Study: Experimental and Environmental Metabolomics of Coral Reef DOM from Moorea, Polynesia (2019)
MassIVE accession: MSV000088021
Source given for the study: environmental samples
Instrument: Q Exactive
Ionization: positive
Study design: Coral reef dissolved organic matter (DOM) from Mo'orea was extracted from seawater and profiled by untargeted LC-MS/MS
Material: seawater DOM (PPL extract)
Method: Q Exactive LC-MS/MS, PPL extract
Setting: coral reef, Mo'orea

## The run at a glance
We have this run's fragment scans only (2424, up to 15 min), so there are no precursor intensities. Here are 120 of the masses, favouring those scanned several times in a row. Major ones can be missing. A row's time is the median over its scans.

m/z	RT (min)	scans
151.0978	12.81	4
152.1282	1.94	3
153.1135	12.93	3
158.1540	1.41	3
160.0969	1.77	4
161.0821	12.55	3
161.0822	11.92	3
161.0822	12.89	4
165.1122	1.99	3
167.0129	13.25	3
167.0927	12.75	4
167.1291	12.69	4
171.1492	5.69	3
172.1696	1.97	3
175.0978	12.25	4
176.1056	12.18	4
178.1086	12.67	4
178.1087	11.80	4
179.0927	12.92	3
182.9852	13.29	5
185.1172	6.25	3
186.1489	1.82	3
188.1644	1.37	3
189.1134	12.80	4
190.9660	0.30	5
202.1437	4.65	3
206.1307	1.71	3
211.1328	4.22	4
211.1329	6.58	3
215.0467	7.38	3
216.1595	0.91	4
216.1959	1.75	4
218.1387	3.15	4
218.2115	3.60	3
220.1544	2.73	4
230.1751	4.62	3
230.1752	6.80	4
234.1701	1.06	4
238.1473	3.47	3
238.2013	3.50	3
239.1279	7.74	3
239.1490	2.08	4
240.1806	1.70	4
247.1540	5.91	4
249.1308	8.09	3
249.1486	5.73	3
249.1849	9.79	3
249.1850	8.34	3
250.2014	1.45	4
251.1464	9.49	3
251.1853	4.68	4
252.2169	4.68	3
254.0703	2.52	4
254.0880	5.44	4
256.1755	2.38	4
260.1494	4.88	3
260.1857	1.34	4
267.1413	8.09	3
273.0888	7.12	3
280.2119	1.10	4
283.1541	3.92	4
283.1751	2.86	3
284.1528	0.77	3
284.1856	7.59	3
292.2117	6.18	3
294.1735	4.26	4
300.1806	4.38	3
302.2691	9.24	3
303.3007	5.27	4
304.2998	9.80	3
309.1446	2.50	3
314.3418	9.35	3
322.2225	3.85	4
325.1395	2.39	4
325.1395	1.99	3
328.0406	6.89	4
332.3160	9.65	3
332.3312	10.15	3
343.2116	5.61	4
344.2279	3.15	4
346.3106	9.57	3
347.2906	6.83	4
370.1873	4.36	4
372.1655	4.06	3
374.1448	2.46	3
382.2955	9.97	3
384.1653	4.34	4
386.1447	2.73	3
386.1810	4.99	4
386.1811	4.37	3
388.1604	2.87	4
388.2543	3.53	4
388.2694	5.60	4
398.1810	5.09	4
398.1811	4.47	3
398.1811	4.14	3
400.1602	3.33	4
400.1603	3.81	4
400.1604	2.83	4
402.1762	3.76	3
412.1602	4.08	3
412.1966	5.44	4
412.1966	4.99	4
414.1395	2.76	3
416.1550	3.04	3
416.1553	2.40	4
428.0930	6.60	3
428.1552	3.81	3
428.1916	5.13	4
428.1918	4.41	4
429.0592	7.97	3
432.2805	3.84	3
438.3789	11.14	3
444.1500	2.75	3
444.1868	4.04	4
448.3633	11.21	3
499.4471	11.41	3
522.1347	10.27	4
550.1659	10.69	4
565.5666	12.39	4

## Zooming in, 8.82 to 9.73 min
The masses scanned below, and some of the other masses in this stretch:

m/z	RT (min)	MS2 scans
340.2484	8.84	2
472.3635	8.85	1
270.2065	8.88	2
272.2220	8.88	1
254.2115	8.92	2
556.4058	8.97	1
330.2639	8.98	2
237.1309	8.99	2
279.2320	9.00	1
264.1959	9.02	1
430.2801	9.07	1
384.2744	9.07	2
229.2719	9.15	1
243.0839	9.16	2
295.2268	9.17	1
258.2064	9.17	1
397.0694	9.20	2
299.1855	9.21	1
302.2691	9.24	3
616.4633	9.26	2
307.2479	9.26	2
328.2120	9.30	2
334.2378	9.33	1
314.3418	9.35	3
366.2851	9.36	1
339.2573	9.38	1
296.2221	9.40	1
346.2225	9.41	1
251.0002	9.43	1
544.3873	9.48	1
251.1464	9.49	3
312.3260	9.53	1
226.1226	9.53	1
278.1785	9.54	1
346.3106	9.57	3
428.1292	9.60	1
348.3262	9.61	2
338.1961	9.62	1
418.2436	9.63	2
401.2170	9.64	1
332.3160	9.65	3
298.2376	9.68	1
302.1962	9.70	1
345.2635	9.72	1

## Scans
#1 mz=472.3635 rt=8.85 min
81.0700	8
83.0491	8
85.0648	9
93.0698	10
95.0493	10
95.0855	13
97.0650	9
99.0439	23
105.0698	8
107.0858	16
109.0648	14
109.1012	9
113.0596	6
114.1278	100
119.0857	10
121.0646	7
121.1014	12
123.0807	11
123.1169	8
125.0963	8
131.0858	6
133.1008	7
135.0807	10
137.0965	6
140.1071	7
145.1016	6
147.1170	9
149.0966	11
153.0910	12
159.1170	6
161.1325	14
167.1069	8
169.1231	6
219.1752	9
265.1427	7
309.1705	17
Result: Best ion formula, uncertain: C26H50NO6+. The call may need more than this one scan. Confidence 0.78.
Peak assignments:
- m/z 219.1752 C15H23O+
- m/z 169.1231 C10H17O2+
- m/z 167.1069 C10H15O2+
- m/z 161.1325 C12H17+
- m/z 159.1170 C12H15+
- m/z 153.0910 C9H13O2+
- m/z 149.0966 C10H13O+
- m/z 147.1170 C11H15+
- m/z 145.1016 C11H13+
- m/z 137.0965 C9H13O+
- m/z 135.0807 C9H11O+
- m/z 133.1008 C10H13+
- m/z 131.0858 C10H11+
- m/z 125.0963 C8H13O+
- m/z 123.1169 C9H15+
- m/z 123.0807 C8H11O+
- m/z 121.0646 C8H9O+
- m/z 119.0857 C9H11+
- m/z 113.0596 C6H9O2+
- m/z 109.1012 C8H13+
- m/z 109.0648 C7H9O+
- m/z 107.0858 C8H11+
- m/z 105.0698 C8H9+
- m/z 99.0439 C5H7O2+
- m/z 97.0650 C6H9O+
- m/z 95.0855 C7H11+
- m/z 95.0493 C6H7O+
- m/z 93.0698 C7H9+
- m/z 85.0648 C5H9O+
- m/z 83.0491 C5H7O+
- m/z 81.0700 C6H9+

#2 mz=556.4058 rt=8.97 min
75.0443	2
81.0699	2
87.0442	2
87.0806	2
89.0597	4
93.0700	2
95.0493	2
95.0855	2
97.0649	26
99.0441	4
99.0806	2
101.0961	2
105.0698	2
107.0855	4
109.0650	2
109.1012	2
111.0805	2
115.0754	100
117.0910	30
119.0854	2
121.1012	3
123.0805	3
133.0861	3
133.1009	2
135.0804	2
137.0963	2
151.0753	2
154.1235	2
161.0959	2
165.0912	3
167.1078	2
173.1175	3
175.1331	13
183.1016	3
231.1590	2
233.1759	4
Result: Ion C27H58NO10+, likely [M+NH4]+ of C27H54O10; structure open. Confidence 0.94.
Peak assignments:
- m/z 175.1331 C9H19O3+
- m/z 117.0910 C6H13O2+
- m/z 115.0754 C6H11O2+
- m/z 97.0649 C6H9O+
- m/z 89.0597 C4H9O2+

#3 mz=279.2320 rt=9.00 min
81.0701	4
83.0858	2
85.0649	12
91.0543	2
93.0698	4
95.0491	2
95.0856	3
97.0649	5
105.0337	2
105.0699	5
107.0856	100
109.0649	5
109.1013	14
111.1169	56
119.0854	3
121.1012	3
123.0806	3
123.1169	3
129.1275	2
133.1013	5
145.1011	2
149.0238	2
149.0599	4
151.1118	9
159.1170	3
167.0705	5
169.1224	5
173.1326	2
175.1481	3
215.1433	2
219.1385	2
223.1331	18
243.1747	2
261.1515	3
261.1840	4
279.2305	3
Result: The ion is C18H31O2+. Confidence 0.99.
Peak assignments:
- m/z 279.2305 precursor
- m/z 169.1224 C10H17O2+
- m/z 151.1118 C10H15O+
- m/z 133.1013 C10H13+
- m/z 111.1169 C8H15+
- m/z 109.1013 C8H13+
- m/z 109.0649 C7H9O+
- m/z 107.0856 C8H11+
- m/z 105.0699 C8H9+
- m/z 97.0649 C6H9O+
- m/z 85.0649 C5H9O+

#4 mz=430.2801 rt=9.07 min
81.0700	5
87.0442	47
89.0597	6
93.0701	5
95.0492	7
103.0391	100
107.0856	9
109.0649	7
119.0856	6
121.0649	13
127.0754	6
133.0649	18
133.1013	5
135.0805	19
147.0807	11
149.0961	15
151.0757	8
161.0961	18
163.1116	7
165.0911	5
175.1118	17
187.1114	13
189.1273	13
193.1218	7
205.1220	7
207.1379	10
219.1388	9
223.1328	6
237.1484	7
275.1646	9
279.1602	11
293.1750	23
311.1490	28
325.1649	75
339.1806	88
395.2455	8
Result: Best ion formula, uncertain: C22H40NO7+. Confidence 0.75.
Peak assignments:
- m/z 237.1484 C14H21O3+
- m/z 223.1328 C13H19O3+
- m/z 219.1388 C14H19O2+
- m/z 207.1379 C13H19O2+
- m/z 205.1220 C13H17O2+
- m/z 193.1218 C12H17O2+
- m/z 189.1273 C13H17O+
- m/z 187.1114 C13H15O+
- m/z 175.1118 C12H15O+
- m/z 165.0911 C10H13O2+
- m/z 163.1116 C11H15O+
- m/z 161.0961 C11H13O+
- m/z 151.0757 C9H11O2+
- m/z 149.0961 C10H13O+
- m/z 147.0807 C10H11O+
- m/z 135.0805 C9H11O+
- m/z 133.1013 C10H13+
- m/z 133.0649 C9H9O+
- m/z 127.0754 C7H11O2+
- m/z 121.0649 C8H9O+
- m/z 119.0856 C9H11+
- m/z 109.0649 C7H9O+
- m/z 107.0856 C8H11+
- m/z 103.0391 C4H7O3+
- m/z 95.0492 C6H7O+
- m/z 93.0701 C7H9+
- m/z 89.0597 C4H9O2+
- m/z 87.0442 C4H7O2+
- m/z 81.0700 C6H9+

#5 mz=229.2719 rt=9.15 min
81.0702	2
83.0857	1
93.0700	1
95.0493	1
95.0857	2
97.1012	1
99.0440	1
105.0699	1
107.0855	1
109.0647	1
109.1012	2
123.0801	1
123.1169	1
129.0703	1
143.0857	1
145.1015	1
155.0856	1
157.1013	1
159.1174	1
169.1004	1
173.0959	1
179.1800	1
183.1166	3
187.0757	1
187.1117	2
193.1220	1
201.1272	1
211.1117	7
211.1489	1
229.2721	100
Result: Formula: undetermined. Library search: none.

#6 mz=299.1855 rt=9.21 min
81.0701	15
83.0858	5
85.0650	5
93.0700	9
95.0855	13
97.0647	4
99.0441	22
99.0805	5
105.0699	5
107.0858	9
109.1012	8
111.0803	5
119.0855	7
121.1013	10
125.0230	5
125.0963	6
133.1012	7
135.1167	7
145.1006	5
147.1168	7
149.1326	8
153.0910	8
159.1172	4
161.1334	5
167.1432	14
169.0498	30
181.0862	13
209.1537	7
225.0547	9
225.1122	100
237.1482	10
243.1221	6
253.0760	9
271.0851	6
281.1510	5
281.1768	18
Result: The ion is C16H27O5+. Confidence 0.97.
Peak assignments:
- m/z 243.1221 C12H19O5+ loss of C4H8
- m/z 237.1482 C14H21O3+ loss of C2H6O2
- m/z 225.1122 C12H17O4+ loss of C4H10O
- m/z 209.1537 C13H21O2+ loss of C3H6O3
- m/z 181.0862 C10H13O3+
- m/z 169.0498 C8H9O4+
- m/z 167.1432 C11H19O+
- m/z 161.1334 C12H17+
- m/z 159.1172 C12H15+
- m/z 153.0910 C9H13O2+
- m/z 149.1326 C11H17+
- m/z 147.1168 C11H15+
- m/z 145.1006 C11H13+
- m/z 135.1167 C10H15+
- m/z 133.1012 C10H13+
- m/z 125.0963 C8H13O+
- m/z 125.0230 C6H5O3+
- m/z 119.0855 C9H11+
- m/z 111.0803 C7H11O+
- m/z 109.1012 C8H13+
- m/z 107.0858 C8H11+
- m/z 105.0699 C8H9+
- m/z 99.0805 C6H11O+
- m/z 99.0441 C5H7O2+
- m/z 97.0647 C6H9O+
- m/z 95.0855 C7H11+
- m/z 93.0700 C7H9+
- m/z 85.0650 C5H9O+
- m/z 83.0858 C6H11+
- m/z 81.0701 C6H9+

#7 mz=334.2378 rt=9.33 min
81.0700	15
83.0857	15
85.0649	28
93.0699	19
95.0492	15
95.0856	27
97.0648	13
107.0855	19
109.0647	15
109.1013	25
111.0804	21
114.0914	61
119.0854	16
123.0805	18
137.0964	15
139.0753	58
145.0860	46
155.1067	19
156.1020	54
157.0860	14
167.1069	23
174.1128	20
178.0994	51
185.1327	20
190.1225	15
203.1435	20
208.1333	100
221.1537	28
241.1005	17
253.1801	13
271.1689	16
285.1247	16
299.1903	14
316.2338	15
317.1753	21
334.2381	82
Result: Best ion formula, uncertain: C20H32NO3+. Confidence 0.72.
Peak assignments:
- m/z 334.2381 precursor
- m/z 271.1689 C18H23O2+
- m/z 253.1801 C15H25O3+ loss of C5H7N
- m/z 221.1537 C14H21O2+
- m/z 208.1333 C12H18NO2+
- m/z 203.1435 C14H19O+
- m/z 190.1225 C12H16NO+
- m/z 185.1327 C14H17+
- m/z 178.0994 C11H14O2+•
- m/z 174.1128 C8H16NO3+
- m/z 167.1069 C10H15O2+
- m/z 157.0860 C8H13O3+
- m/z 156.1020 C8H14NO2+
- m/z 155.1067 C9H15O2+
- m/z 145.0860 C7H13O3+
- m/z 139.0753 C8H11O2+
- m/z 137.0964 C9H13O+
- m/z 123.0805 C8H11O+
- m/z 119.0854 C9H11+
- m/z 114.0914 C6H12NO+
- m/z 111.0804 C7H11O+
- m/z 109.1013 C8H13+
- m/z 109.0647 C7H9O+
- m/z 107.0855 C8H11+
- m/z 97.0648 C6H9O+
- m/z 95.0856 C7H11+
- m/z 95.0492 C6H7O+
- m/z 93.0699 C7H9+
- m/z 85.0649 C5H9O+
- m/z 83.0857 C6H11+
- m/z 81.0700 C6H9+

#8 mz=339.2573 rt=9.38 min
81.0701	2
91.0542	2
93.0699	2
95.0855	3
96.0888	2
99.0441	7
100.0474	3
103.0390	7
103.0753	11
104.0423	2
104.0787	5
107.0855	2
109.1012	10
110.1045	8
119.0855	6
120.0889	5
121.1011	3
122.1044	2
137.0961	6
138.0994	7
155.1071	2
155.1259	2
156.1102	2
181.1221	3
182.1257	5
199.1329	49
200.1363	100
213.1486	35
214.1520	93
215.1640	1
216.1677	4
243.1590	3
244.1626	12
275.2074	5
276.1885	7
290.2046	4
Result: Best ion formula, uncertain: C16H36NO6+. What was isolated is the M+1 isotope of that ion.

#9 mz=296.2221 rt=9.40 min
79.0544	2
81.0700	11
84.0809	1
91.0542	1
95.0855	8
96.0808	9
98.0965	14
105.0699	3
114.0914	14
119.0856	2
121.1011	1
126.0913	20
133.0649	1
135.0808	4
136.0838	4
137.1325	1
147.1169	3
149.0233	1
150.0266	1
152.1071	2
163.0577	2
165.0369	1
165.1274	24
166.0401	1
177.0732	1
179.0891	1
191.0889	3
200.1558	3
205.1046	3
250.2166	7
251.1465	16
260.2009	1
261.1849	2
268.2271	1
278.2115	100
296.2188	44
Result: The ion is C17H30NO3+. Confidence 1.00.
Peak assignments:
- m/z 296.2188 precursor
- m/z 278.2115 C17H28NO2+ loss of H2O
- m/z 250.2166 C16H28NO+ loss of CH2O2
- m/z 165.1274 C11H17O+
- m/z 126.0913 C7H12NO+
- m/z 114.0914 C6H12NO+
- m/z 98.0965 C6H12N+
- m/z 96.0808 C6H10N+
- m/z 95.0855 C7H11+
- m/z 81.0700 C6H9+

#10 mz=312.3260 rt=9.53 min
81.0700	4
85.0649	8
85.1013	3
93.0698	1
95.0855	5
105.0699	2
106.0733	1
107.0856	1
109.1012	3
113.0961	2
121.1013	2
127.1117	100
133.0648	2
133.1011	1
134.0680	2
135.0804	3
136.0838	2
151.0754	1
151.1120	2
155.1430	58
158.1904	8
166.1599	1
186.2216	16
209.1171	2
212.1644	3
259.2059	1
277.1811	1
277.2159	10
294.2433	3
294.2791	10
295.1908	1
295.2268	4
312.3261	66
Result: The ion is C20H42NO+. Confidence 0.99.
Peak assignments:
- m/z 312.3261 precursor
- m/z 186.2216 C12H28N+
- m/z 158.1904 C10H24N+
- m/z 155.1430 C10H19O+
- m/z 127.1117 C8H15O+
- m/z 95.0855 C7H11+
- m/z 85.0649 C5H9O+
- m/z 81.0700 C6H9+

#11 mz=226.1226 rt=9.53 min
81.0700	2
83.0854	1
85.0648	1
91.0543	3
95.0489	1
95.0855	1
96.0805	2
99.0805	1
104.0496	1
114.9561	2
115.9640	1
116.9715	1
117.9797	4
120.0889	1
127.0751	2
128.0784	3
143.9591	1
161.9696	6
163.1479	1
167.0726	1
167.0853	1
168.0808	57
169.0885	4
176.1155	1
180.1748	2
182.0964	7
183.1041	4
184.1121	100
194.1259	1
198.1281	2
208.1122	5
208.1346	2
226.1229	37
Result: Ion C15H16NO+, likely [M+H]+ of C15H15NO; structure open. Confidence 0.86.
Peak assignments:
- m/z 226.1229 precursor
- m/z 208.1122 C15H14N+ loss of H2O
- m/z 184.1121 C13H14N+ loss of C2H2O
- m/z 182.0964 C13H12N+ loss of C2H4O
- m/z 168.0808 C12H10N+ loss of C3H6O

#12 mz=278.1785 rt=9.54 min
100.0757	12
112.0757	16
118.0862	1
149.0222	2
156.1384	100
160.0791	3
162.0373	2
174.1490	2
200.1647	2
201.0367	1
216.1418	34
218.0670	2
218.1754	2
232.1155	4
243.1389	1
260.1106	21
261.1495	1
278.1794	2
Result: Ion C13H28NO3S+, likely [M+H]+ of C13H27NO3S; structure open. Confidence 0.72.
Peak assignments:
- m/z 278.1794 precursor
- m/z 216.1418 C11H22NOS+ loss of C2H6O2
- m/z 156.1384 C9H18NO+
- m/z 112.0757 C6H10NO+
- m/z 100.0757 C5H10NO+
Possible structures for C13H27NO3S [M+H]+ (probability):
- CCCCN(CCCC)C(=O)SCCOCCO (in silico) 12%
- other 88%

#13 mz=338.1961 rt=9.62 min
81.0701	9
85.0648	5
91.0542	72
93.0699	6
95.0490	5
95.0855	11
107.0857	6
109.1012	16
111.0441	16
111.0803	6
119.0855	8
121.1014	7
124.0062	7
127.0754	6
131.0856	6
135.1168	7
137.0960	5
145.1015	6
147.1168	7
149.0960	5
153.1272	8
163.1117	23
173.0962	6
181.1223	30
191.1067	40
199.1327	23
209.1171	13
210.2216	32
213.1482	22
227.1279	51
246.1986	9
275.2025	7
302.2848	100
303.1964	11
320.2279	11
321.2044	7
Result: Ion C18H28NO5+, likely [M+NH4]+ of C18H24O5; structure open. Confidence 0.97.
Peak assignments:
- m/z 227.1279 C12H19O4+
- m/z 213.1482 C12H21O3+
- m/z 209.1171 C12H17O3+
- m/z 199.1327 C11H19O3+
- m/z 191.1067 C12H15O2+
- m/z 181.1223 C11H17O2+
- m/z 173.0962 C12H13O+
- m/z 163.1117 C11H15O+
- m/z 153.1272 C10H17O+
- m/z 149.0960 C10H13O+
- m/z 147.1168 C11H15+
- m/z 145.1015 C11H13+
- m/z 137.0960 C9H13O+
- m/z 135.1168 C10H15+
- m/z 131.0856 C10H11+
- m/z 127.0754 C7H11O2+
- m/z 119.0855 C9H11+
- m/z 111.0803 C7H11O+
- m/z 111.0441 C6H7O2+
- m/z 109.1012 C8H13+
- m/z 107.0857 C8H11+
- m/z 95.0855 C7H11+
- m/z 95.0490 C6H7O+
- m/z 93.0699 C7H9+
- m/z 91.0542 C7H7+
- m/z 85.0648 C5H9O+
- m/z 81.0701 C6H9+

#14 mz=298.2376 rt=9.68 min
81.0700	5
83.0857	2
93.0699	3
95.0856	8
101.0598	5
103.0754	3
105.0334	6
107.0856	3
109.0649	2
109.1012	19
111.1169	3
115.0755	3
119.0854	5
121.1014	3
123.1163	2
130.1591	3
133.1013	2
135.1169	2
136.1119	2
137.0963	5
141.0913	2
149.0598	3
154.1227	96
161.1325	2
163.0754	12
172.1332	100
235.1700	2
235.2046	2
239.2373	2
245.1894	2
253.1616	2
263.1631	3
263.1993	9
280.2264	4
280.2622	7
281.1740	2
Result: Ion C17H32NO3+, likely [M+H]+ of C17H31NO3; structure open. Confidence 0.86.
Peak assignments:
- m/z 280.2264 C17H30NO2+ loss of H2O
- m/z 172.1332 C9H18NO2+
- m/z 163.0754 C10H11O2+
- m/z 154.1227 C9H16NO+
- m/z 137.0963 C9H13O+
- m/z 119.0854 C9H11+
- m/z 109.1012 C8H13+
- m/z 105.0334 C7H5O+
- m/z 101.0598 C5H9O2+
- m/z 95.0856 C7H11+
- m/z 81.0700 C6H9+
Possible structures for C17H31NO3 [M+H]+ (probability):
- 2-[1-[(octanoylamino)methyl]cyclohexyl]acetic acid, CCCCCCCC(=O)NCC1(CC(=O)O)CCCCC1 18%
- other 82%

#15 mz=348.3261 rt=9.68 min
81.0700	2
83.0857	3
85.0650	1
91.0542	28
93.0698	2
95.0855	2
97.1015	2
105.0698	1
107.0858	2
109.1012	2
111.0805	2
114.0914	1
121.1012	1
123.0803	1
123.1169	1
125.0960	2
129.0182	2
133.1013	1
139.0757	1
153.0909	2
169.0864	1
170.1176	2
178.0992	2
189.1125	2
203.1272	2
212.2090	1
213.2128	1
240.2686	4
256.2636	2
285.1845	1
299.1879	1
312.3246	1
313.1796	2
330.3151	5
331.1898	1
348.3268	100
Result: The ion is C23H42NO+. Confidence 0.99.
Peak assignments:
- m/z 348.3268 precursor
- m/z 330.3151 C23H40N+ loss of H2O
- m/z 256.2636 C16H34NO+ loss of C7H8
- m/z 240.2686 C16H34N+
- m/z 125.0960 C8H13O+
- m/z 111.0805 C7H11O+
- m/z 109.1012 C8H13+
- m/z 107.0858 C8H11+
- m/z 105.0698 C8H9+
- m/z 97.1015 C7H13+
- m/z 95.0855 C7H11+
- m/z 93.0698 C7H9+
- m/z 91.0542 C7H7+
- m/z 83.0857 C6H11+
- m/z 81.0700 C6H9+

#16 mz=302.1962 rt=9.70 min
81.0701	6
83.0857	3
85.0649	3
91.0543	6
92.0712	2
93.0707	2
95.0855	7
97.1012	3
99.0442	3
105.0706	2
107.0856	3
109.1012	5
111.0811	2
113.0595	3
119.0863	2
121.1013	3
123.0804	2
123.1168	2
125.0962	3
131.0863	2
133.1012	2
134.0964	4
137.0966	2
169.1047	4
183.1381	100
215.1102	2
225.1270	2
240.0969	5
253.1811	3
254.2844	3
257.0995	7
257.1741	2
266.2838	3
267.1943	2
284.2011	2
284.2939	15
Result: Best ion formula, uncertain: C15H28NO5+. Another ion of the same compound would help confirm this. Confidence 0.87.
Peak assignments:
- m/z 183.1381 C11H19O2+
- m/z 109.1012 C8H13+
- m/z 95.0855 C7H11+
- m/z 91.0543 C7H7+
- m/z 81.0701 C6H9+

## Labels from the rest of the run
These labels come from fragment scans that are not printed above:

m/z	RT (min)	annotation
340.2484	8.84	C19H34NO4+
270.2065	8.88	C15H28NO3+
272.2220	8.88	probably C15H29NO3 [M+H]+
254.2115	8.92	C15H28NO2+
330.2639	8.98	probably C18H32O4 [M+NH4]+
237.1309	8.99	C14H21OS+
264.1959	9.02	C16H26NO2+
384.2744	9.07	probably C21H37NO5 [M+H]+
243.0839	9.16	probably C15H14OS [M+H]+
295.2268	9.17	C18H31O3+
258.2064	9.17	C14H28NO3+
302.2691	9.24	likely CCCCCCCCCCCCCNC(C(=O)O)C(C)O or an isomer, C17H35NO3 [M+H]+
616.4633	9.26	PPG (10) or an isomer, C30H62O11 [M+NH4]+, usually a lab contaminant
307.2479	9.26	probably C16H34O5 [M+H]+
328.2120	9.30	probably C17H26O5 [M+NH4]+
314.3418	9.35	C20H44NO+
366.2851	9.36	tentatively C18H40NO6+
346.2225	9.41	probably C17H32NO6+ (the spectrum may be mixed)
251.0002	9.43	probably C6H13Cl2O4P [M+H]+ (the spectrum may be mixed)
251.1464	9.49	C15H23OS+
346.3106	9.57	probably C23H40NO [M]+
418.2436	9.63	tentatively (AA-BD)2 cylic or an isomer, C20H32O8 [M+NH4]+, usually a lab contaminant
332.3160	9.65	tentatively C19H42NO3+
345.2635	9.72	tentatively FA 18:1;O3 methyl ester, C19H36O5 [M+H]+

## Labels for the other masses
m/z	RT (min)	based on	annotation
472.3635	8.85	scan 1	tentatively C26H50NO6+
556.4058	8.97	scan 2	probably C27H54O10 [M+NH4]+
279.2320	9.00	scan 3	C18H31O2+
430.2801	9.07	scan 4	tentatively C22H40NO7+
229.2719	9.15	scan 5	unknown
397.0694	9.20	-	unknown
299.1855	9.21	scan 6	C16H27O5+
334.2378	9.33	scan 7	tentatively C20H32NO3+
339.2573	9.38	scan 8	perhaps an isotope peak of C16H36NO6+
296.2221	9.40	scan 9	C17H30NO3+
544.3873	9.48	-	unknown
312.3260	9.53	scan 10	C20H42NO+
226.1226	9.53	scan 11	probably C15H15NO [M+H]+
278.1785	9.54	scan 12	probably C13H27NO3S [M+H]+
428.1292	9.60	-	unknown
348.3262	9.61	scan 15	C23H42NO+
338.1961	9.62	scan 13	probably C18H24O5 [M+NH4]+
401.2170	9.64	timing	probably [M+H]+ of the molecule that gives 418.2436 (tentatively (AA-BD)2 cylic or an isomer), usually a lab contaminant
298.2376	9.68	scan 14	probably C17H31NO3 [M+H]+
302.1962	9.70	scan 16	tentatively C15H28NO5+

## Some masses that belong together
- At 9.63 min, 2 masses probably come from one molecule, tentatively (AA-BD)2 cylic or an isomer (C20H32O8), usually a lab contaminant: 418.2436 [M+NH4]+ and 401.2170 [M+H]+.